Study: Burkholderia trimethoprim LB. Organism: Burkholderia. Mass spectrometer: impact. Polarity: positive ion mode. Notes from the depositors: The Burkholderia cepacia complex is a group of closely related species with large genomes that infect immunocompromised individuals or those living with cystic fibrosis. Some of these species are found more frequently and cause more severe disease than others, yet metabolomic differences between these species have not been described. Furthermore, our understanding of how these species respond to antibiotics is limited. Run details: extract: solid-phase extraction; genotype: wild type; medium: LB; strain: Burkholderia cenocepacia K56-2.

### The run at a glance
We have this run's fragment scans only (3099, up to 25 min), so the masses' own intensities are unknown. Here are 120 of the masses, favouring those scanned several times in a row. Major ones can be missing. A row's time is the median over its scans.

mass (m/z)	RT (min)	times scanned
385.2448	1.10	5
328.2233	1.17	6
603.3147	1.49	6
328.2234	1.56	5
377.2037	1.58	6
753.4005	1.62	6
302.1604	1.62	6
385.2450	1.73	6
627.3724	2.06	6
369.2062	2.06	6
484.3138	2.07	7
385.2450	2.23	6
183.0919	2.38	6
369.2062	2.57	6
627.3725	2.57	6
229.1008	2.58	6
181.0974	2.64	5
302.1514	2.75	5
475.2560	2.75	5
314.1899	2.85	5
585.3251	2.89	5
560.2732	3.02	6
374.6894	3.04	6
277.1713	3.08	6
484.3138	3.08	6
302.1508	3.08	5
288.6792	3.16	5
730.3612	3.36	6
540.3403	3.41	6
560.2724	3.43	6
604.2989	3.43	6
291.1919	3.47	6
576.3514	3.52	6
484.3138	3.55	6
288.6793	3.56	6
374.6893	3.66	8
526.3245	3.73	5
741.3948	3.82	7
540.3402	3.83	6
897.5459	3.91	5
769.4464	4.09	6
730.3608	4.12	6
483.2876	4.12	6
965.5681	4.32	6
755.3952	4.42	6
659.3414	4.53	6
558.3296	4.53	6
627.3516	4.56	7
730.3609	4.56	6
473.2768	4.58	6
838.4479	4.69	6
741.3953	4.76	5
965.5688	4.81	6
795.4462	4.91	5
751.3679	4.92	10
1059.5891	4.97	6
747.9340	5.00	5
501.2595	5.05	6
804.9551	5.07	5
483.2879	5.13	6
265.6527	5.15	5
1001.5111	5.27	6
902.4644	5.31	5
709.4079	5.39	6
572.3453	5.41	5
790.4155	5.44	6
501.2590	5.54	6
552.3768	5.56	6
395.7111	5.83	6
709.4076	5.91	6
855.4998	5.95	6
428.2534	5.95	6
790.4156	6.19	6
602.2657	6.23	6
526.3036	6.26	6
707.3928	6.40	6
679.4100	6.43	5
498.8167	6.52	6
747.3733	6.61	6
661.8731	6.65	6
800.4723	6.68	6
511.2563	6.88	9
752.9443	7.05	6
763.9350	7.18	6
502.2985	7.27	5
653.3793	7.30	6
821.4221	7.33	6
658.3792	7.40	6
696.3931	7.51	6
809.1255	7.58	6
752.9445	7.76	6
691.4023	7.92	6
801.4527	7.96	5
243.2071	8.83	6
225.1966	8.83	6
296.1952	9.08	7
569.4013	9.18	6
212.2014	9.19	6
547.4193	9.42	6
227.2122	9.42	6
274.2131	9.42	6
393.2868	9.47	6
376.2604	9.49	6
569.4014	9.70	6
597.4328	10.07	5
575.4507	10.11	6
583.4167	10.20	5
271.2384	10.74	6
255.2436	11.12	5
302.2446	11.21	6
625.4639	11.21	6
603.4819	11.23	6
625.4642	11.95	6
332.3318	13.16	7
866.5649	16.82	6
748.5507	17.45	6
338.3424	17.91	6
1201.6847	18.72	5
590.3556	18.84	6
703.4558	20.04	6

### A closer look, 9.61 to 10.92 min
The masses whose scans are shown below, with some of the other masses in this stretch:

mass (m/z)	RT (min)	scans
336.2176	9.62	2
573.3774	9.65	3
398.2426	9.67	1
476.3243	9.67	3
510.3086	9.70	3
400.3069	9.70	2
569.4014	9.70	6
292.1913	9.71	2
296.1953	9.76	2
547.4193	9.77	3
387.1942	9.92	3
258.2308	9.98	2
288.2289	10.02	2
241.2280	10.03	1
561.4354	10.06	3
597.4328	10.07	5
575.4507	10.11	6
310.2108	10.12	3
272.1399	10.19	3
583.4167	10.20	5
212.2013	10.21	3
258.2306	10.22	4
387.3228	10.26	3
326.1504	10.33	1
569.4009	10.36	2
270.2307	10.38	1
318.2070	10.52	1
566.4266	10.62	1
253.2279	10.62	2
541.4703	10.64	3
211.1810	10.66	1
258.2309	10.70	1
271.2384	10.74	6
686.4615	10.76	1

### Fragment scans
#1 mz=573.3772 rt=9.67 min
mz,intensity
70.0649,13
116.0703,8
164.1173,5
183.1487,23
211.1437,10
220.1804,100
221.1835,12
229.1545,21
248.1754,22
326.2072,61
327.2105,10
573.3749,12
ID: Fragments with one fitting formula: 116.0703 C5H10NO2+, 70.0649 C4H8N+. No formula scored well. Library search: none.

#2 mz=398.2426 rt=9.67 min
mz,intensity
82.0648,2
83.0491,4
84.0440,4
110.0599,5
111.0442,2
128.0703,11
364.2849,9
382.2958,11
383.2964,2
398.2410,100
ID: [M+Na]+ of C21H33N3O3; best candidate, uncertain: CC(C)(C)C(=O)Nc1cc(NC(=O)C(C)(C)C)cc(NC(=O)C(C)(C)C)c1. Likely class: Benzene and substituted derivatives. This ion alone may not settle the call.
Peaks: 398.2410 C21H33N3NaO3+ (precursor) | 128.0703 C6H10NO2+ | 111.0442 C6H7O2+ | 110.0599 C6H8NO+ | 84.0440 C4H6NO+ | 83.0491 C5H7O+ | 82.0648 C5H8N+

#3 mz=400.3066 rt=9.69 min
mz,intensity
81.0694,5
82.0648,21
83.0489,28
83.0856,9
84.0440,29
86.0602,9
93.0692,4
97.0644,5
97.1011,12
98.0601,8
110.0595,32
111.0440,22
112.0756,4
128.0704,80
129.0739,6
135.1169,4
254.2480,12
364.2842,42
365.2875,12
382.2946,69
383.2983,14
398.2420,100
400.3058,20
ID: Mass differences fit H2O to 382.2946, 2 H2O to 364.2842, C6H10O4 to 254.2480. Fragments with one fitting formula: 128.0704 C6H10NO2+, 111.0440 C6H7O2+, 110.0595 C6H8NO+, 98.0601 C5H8NO+, 97.1011 C7H13+, 86.0602 C4H8NO+, 84.0440 C4H6NO+, 83.0856 C6H11+, 83.0489 C5H7O+, 82.0648 C5H8N+, 81.0694 C6H9+. No formula scored well. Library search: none.

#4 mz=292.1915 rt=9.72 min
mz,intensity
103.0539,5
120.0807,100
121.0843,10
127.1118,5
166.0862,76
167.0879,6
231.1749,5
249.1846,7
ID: [M+H]+ of C17H25NO3; best candidate, uncertain: Phe-C8:0, CCCCCCCC(=O)NC(Cc1ccccc1)C(=O)O. Likely class: Carboxylic acids and derivatives.
Peaks: 249.1846 C16H25O2+ (HNCO lost) | 231.1749 C16H23O+ (CH3NO2 lost) | 166.0862 C9H12NO2+ | 127.1118 C8H15O+ | 120.0807 C8H10N+ | 103.0539 C8H7+
Possible structures for C17H25NO3 [M+H]+ (probability): 56% Phe-C8:0, CCCCCCCC(=O)NC(Cc1ccccc1)C(=O)O | 44% none of these

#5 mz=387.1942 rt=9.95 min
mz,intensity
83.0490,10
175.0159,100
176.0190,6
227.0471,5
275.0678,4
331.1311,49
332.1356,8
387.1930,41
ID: Mass differences fit C4H8 to 331.1311. Fragments with one fitting formula: 83.0490 C5H7O+. Candidate ion formulas, none certain: C24H28NaO3+ 0.08. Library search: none.

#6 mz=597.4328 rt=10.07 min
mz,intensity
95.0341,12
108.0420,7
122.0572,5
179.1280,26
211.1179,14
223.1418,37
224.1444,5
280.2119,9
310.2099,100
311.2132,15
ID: Ion formula probably C28H58N6NaO6+. This ion alone may not settle the call.
Peaks: 310.2099 C14H29N3NaO3+ | 280.2119 C13H30NO5+ | 223.1418 C10H20N2NaO2+ | 179.1280 C8H19O4+ | 122.0572 C5H9NNaO+ | 108.0420 C4H7NNaO+ | 95.0341 C2H7O4+

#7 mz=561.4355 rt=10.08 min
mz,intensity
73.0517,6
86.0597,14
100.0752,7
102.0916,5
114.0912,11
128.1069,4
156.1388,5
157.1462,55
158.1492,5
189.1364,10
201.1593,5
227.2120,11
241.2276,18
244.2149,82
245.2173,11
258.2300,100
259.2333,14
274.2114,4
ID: Fragments with one fitting formula: 114.0912 C6H12NO+, 102.0916 C5H12NO+, 100.0752 C5H10NO+, 86.0597 C4H8NO+. No formula scored well. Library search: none.

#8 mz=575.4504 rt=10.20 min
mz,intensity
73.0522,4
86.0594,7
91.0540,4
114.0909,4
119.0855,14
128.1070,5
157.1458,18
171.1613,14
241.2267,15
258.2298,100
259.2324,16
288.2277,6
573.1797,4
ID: Fragments with one fitting formula: 119.0855 C9H11+, 86.0594 C4H8NO+. No formula scored well. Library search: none.

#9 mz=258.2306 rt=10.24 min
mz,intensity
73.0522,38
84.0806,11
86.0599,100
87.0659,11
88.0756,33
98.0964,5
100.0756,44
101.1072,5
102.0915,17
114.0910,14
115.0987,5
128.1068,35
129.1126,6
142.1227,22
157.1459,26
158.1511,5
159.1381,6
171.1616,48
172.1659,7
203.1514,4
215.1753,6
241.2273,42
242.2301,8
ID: Fragments with one fitting formula: 101.1072 C5H13N2+. No formula scored well. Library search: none.

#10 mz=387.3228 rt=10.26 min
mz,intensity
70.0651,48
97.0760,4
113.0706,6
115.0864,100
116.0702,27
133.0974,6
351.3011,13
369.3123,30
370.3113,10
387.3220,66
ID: [M+H]+ of C21H42N2O4; a weak lead is 3-hydroxyhexadecanoyl ornithine, CCCCCCCCCCCCCC(O)CC(=O)NC(CCCN)C(=O)O or something close to it. Likely class: Carboxylic acids and derivatives.
Peaks: 387.3220 C21H43N2O4+ (precursor) | 351.3011 C21H39N2O2+ (2 H2O lost) | 133.0974 C5H13N2O2+ | 116.0702 C5H10NO2+ | 115.0864 C5H11N2O+ | 113.0706 C5H9N2O+ | 97.0760 C5H9N2+ | 70.0651 C4H8N+

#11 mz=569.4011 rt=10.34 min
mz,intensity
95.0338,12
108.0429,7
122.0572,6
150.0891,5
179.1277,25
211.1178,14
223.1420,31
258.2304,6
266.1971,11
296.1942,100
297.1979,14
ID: Ion formula probably C26H54N6NaO6+.
Peaks: 296.1942 C13H27N3NaO3+ | 266.1971 C13H24N5O+ | 223.1420 C10H20N2NaO2+ | 179.1277 C8H19O4+ | 150.0891 C7H13NNaO+ | 122.0572 C5H9NNaO+ | 95.0338 C2H7O4+

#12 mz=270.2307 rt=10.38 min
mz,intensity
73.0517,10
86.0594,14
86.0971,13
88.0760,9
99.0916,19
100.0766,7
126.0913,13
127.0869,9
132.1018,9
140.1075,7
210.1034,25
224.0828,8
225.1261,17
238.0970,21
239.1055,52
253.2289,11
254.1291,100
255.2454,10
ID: Fragments with one fitting formula: 127.0869 C6H11N2O+, 99.0916 C5H11N2+. No formula scored well. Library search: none.

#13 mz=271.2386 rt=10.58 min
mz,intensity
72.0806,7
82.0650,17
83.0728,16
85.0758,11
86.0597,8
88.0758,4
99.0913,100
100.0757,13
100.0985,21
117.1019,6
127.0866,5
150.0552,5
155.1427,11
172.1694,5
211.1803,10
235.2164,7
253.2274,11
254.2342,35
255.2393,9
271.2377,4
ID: Ion formula probably C15H31N2O2+.
Peaks: 271.2377 C15H31N2O2+ (precursor) | 253.2274 C15H29N2O+ (H2O lost) | 235.2164 C15H27N2+ (2 H2O lost) | 211.1803 C12H23N2O+ (C3H8O lost) | 172.1694 C10H22NO+ (C5H9NO lost) | 155.1427 C10H19O+ | 127.0866 C6H11N2O+ | 117.1019 C5H13N2O+ | 100.0757 C5H10NO+ | 99.0913 C5H11N2+ | 88.0758 C4H10NO+ | 86.0597 C4H8NO+ | 85.0758 C4H9N2+ | 82.0650 C5H8N+ | 72.0806 C4H10N+

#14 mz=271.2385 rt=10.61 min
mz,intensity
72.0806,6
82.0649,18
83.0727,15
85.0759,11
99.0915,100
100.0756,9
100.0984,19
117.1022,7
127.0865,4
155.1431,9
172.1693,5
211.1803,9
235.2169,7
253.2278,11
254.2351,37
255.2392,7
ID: Ion formula probably C15H31N2O2+.
Peaks: 253.2278 C15H29N2O+ (H2O lost) | 235.2169 C15H27N2+ (2 H2O lost) | 211.1803 C12H23N2O+ (C3H8O lost) | 172.1693 C10H22NO+ (C5H9NO lost) | 155.1431 C10H19O+ | 127.0865 C6H11N2O+ | 117.1022 C5H13N2O+ | 100.0756 C5H10NO+ | 99.0915 C5H11N2+ | 85.0759 C4H9N2+ | 82.0649 C5H8N+ | 72.0806 C4H10N+

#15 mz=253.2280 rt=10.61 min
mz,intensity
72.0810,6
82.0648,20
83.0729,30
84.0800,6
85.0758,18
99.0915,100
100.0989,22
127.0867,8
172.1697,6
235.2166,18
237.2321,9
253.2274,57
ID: Ion formula probably C15H29N2O+.
Peaks: 253.2274 C15H29N2O+ (precursor) | 235.2166 C15H27N2+ (H2O lost) | 172.1697 C10H22NO+ (C5H7N lost) | 127.0867 C6H11N2O+ | 99.0915 C5H11N2+ | 85.0758 C4H9N2+ | 84.0800 C5H10N+ | 82.0648 C5H8N+ | 72.0810 C4H10N+

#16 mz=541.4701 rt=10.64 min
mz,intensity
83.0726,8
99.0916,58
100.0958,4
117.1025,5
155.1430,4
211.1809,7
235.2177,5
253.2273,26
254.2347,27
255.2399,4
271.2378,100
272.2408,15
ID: Possibly a dimer of the ion at 271.2378. Candidate ion formulas, none certain: C30H61N4O4+ 0.51. Top candidate: [M+H]+ of C30H60N4O4. Assuming C30H61N4O4+: peaks explained: 271.2378 C15H31N2O2+, 253.2273 C15H29N2O+, 211.1809 C12H23N2O+, 155.1430 C10H19O+, 117.1025 C5H13N2O+, 99.0916 C5H11N2+. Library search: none.

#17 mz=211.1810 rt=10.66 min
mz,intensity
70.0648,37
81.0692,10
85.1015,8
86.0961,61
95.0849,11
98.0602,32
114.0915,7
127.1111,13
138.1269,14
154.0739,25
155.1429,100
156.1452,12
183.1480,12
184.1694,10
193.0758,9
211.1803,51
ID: Ion formula probably C12H23N2O+.
Peaks: 211.1803 C12H23N2O+ (precursor) | 184.1694 C11H22NO+ (HCN lost) | 155.1429 C10H19O+ (C2H4N2 lost) | 138.1269 C9H16N+ (C3H7NO lost) | 127.1111 C8H15O+ (C4H8N2 lost) | 114.0915 C6H12NO+ (C6H11N lost) | 98.0602 C5H8NO+ | 95.0849 C7H11+ | 86.0961 C5H12N+ | 85.1015 C6H13+ | 81.0692 C6H9+ | 70.0648 C4H8N+

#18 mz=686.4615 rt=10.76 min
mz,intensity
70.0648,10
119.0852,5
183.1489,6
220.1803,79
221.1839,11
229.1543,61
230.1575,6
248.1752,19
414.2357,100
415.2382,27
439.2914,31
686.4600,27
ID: Fragments with one fitting formula: 119.0852 C9H11+, 70.0648 C4H8N+. No formula scored well. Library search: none.

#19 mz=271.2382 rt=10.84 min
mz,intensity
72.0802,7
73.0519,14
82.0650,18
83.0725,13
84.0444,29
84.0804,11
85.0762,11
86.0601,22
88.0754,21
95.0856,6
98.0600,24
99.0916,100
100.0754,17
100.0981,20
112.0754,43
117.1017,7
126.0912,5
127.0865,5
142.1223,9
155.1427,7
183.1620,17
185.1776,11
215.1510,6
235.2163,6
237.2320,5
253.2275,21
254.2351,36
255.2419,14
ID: Formula only (level 4): C15H30N2O2, [M+H]+.
Peaks: 253.2275 C15H29N2O+ (H2O lost) | 235.2163 C15H27N2+ (2 H2O lost) | 155.1427 C10H19O+ | 142.1223 C8H16NO+ | 127.0865 C6H11N2O+ | 126.0912 C7H12NO+ | 117.1017 C5H13N2O+ | 112.0754 C6H10NO+ | 100.0754 C5H10NO+ | 99.0916 C5H11N2+ | 98.0600 C5H8NO+ | 95.0856 C7H11+ | 88.0754 C4H10NO+ | 86.0601 C4H8NO+ | 85.0762 C4H9N2+ | 84.0804 C5H10N+ | 84.0444 C4H6NO+ | 82.0650 C5H8N+ | 72.0802 C4H10N+

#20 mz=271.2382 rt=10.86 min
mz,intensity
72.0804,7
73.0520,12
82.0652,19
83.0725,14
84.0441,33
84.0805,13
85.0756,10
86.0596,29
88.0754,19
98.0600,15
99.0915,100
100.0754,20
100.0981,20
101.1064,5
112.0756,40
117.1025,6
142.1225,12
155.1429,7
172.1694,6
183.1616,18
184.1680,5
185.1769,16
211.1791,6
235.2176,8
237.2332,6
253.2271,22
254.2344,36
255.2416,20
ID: Ion C15H31N2O2+; neutral C15H30N2O2, RDBE 2; structure open.
Peaks: 253.2271 C15H29N2O+ (H2O lost) | 235.2176 C15H27N2+ (2 H2O lost) | 172.1694 C10H22NO+ (C5H9NO lost) | 155.1429 C10H19O+ | 142.1225 C8H16NO+ | 117.1025 C5H13N2O+ | 112.0756 C6H10NO+ | 101.1064 C5H13N2+ | 100.0754 C5H10NO+ | 99.0915 C5H11N2+ | 98.0600 C5H8NO+ | 88.0754 C4H10NO+ | 86.0596 C4H8NO+ | 85.0756 C4H9N2+ | 84.0805 C5H10N+ | 84.0441 C4H6NO+ | 82.0652 C5H8N+ | 72.0804 C4H10N+

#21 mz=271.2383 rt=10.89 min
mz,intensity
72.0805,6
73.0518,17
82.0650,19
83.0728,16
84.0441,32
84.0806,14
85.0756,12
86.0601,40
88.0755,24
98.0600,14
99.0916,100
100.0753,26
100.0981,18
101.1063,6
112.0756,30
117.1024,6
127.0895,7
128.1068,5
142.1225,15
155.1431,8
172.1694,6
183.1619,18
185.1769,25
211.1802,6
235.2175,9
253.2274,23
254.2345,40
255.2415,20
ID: C15H31N2O2+ fits the precursor's mass; [M+H]+ of C15H30N2O2. Structure not assigned.
Peaks: 253.2274 C15H29N2O+ (H2O lost) | 235.2175 C15H27N2+ (2 H2O lost) | 211.1802 C12H23N2O+ (C3H8O lost) | 172.1694 C10H22NO+ (C5H9NO lost) | 155.1431 C10H19O+ | 142.1225 C8H16NO+ | 128.1068 C7H14NO+ | 117.1024 C5H13N2O+ | 112.0756 C6H10NO+ | 101.1063 C5H13N2+ | 100.0753 C5H10NO+ | 99.0916 C5H11N2+ | 98.0600 C5H8NO+ | 88.0755 C4H10NO+ | 86.0601 C4H8NO+ | 85.0756 C4H9N2+ | 84.0806 C5H10N+ | 84.0441 C4H6NO+ | 82.0650 C5H8N+ | 72.0805 C4H10N+

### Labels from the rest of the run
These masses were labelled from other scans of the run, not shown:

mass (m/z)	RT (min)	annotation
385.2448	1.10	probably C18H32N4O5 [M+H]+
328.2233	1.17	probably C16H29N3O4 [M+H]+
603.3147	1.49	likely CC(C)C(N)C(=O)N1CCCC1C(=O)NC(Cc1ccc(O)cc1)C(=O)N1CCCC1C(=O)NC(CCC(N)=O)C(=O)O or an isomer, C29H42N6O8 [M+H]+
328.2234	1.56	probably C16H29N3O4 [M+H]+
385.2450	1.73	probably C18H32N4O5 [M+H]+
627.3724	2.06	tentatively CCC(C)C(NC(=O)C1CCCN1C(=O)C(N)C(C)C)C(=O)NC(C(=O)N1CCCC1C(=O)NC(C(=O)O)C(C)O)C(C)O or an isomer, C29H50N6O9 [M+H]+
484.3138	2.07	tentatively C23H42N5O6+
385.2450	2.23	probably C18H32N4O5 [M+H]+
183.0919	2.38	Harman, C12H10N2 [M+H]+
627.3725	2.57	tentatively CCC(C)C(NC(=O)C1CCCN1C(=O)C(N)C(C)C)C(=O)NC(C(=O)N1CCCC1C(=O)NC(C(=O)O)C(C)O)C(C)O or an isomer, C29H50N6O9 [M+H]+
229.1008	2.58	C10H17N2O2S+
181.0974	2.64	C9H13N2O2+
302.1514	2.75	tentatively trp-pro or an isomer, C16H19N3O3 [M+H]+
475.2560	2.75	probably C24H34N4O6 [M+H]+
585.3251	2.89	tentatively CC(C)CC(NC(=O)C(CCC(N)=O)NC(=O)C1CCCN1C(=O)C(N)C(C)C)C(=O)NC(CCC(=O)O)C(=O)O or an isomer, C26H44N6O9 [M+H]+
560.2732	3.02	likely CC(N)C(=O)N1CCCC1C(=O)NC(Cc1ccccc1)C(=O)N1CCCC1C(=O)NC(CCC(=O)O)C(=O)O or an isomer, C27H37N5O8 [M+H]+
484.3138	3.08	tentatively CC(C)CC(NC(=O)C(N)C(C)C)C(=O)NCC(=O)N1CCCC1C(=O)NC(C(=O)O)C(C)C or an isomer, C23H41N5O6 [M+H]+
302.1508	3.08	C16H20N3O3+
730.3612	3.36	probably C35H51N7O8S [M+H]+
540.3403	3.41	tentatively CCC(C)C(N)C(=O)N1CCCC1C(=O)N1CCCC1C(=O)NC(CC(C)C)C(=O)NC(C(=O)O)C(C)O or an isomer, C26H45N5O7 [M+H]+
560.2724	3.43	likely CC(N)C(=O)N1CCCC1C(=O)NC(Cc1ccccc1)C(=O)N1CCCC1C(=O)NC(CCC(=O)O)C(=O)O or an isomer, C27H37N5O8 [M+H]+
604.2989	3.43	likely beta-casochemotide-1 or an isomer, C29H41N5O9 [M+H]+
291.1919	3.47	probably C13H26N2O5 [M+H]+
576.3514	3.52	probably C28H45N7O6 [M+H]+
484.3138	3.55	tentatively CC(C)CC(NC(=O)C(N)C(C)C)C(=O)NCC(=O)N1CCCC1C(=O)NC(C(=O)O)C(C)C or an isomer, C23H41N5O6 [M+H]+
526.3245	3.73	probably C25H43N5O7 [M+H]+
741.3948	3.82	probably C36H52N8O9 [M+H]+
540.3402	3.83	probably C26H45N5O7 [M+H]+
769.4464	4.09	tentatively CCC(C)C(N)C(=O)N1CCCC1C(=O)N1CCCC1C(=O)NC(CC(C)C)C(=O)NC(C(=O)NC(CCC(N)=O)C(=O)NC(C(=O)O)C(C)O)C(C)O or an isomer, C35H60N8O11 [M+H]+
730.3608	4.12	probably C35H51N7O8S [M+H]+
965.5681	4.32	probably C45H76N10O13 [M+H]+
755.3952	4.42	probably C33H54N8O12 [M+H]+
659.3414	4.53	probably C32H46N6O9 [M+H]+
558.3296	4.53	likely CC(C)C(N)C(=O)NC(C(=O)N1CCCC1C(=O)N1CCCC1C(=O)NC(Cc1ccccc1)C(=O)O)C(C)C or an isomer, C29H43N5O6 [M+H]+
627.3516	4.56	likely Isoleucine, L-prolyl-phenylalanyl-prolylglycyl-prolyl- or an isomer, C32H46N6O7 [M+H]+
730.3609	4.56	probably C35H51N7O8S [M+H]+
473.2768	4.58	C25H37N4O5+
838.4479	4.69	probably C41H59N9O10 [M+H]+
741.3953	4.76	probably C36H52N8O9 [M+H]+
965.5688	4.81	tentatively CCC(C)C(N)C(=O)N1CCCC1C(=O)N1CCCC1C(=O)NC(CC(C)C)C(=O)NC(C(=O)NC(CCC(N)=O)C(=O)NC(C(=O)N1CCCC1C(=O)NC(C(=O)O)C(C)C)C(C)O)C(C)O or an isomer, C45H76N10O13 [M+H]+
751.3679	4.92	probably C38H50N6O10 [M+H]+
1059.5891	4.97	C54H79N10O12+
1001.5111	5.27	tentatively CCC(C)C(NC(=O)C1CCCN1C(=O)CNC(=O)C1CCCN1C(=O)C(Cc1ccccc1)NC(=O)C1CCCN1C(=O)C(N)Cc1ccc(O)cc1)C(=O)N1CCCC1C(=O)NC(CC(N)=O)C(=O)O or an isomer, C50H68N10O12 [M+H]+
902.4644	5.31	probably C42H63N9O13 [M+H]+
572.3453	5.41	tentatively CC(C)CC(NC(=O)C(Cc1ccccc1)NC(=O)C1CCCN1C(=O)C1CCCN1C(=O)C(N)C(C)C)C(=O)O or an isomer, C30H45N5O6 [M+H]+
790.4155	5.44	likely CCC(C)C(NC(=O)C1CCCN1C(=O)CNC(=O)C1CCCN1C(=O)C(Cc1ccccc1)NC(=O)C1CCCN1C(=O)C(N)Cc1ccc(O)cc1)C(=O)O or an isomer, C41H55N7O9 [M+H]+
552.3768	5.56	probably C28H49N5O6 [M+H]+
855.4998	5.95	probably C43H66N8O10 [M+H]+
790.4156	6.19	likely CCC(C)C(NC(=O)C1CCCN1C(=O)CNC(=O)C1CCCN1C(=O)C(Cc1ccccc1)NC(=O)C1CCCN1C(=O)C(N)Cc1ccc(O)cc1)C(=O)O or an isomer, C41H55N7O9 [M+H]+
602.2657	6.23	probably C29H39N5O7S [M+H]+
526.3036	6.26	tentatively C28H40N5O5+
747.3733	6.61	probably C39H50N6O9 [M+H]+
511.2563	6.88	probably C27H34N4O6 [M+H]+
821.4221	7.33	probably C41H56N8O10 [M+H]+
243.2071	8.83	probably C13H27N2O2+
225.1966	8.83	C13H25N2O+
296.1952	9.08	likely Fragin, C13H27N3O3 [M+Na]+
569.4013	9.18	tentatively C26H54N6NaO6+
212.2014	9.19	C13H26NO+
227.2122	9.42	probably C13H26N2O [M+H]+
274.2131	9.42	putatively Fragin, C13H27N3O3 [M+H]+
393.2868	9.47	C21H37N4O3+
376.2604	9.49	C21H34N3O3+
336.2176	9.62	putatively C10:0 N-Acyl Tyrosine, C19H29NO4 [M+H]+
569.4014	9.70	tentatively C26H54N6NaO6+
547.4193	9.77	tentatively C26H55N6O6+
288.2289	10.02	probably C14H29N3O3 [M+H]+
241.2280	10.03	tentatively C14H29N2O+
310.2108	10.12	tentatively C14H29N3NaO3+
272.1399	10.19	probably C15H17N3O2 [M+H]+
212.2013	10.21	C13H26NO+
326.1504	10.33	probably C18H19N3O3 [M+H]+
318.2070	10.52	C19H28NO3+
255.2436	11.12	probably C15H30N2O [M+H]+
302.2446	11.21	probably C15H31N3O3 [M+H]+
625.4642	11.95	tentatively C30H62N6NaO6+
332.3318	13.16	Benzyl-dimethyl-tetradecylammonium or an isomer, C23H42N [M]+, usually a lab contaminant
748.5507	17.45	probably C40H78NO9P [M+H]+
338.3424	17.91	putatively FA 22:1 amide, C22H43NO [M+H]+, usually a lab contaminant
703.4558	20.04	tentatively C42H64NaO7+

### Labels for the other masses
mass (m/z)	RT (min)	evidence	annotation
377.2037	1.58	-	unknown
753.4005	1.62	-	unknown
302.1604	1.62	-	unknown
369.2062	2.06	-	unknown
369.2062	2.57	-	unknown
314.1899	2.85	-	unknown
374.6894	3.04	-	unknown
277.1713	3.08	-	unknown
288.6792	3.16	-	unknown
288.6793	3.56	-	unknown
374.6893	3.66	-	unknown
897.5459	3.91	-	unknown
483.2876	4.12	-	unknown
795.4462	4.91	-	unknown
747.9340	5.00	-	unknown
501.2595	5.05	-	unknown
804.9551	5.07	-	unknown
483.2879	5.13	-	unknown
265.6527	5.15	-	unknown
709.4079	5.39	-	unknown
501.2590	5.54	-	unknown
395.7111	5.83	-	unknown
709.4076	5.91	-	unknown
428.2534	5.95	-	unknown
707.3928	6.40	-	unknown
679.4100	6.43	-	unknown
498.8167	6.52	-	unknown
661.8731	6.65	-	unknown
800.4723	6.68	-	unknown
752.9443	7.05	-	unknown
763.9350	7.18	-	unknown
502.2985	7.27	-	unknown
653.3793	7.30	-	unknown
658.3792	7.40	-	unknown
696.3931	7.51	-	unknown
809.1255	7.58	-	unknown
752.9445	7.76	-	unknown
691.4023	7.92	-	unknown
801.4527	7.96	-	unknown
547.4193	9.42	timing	probably [2M+H]+ of the molecule that gives 274.2131 (putatively Fragin)
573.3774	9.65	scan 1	unknown
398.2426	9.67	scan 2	tentatively CC(C)(C)C(=O)Nc1cc(NC(=O)C(C)(C)C)cc(NC(=O)C(C)(C)C)c1, C21H33N3O3 [M+Na]+, usually a lab contaminant
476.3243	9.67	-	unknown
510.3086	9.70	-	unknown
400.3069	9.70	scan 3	unknown
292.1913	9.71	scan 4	tentatively Phe-C8:0, C17H25NO3 [M+H]+
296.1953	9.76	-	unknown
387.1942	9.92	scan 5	unknown
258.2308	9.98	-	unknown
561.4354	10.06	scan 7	unknown
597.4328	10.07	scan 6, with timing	probably [2M+Na]+ of the molecule that gives 288.2289 (C14H29N3O3)
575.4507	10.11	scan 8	unknown
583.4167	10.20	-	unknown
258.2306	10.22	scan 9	unknown
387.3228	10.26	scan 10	tentatively 3-hydroxyhexadecanoyl ornithine or an isomer, C21H42N2O4 [M+H]+
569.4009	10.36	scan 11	tentatively C26H54N6NaO6+
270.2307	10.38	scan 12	unknown
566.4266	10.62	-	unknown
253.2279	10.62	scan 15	tentatively C15H29N2O+
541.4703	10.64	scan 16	unknown
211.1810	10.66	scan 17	tentatively C12H23N2O+
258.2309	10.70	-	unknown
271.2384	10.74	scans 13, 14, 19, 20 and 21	probably C15H30N2O2 [M+H]+
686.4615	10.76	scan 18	unknown
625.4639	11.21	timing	probably [2M+Na]+ of the molecule that gives 302.2446 (C15H31N3O3)
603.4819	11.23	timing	probably [2M+H]+ of the molecule that gives 302.2446 (C15H31N3O3)
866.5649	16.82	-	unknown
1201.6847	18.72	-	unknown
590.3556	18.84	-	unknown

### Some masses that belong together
- At 9.42 min, 2 masses probably come from one molecule, putatively Fragin (C13H27N3O3): 274.2131 [M+H]+ and 547.4193 [2M+H]+.
- At 10.02 min, 2 masses probably come from one molecule, C14H29N3O3: 288.2289 [M+H]+ and 597.4328 [2M+Na]+.
- At 11.21 min, 3 masses probably come from one molecule, C15H31N3O3: 302.2446 [M+H]+, 603.4819 [2M+H]+ and 625.4639 [2M+Na]+.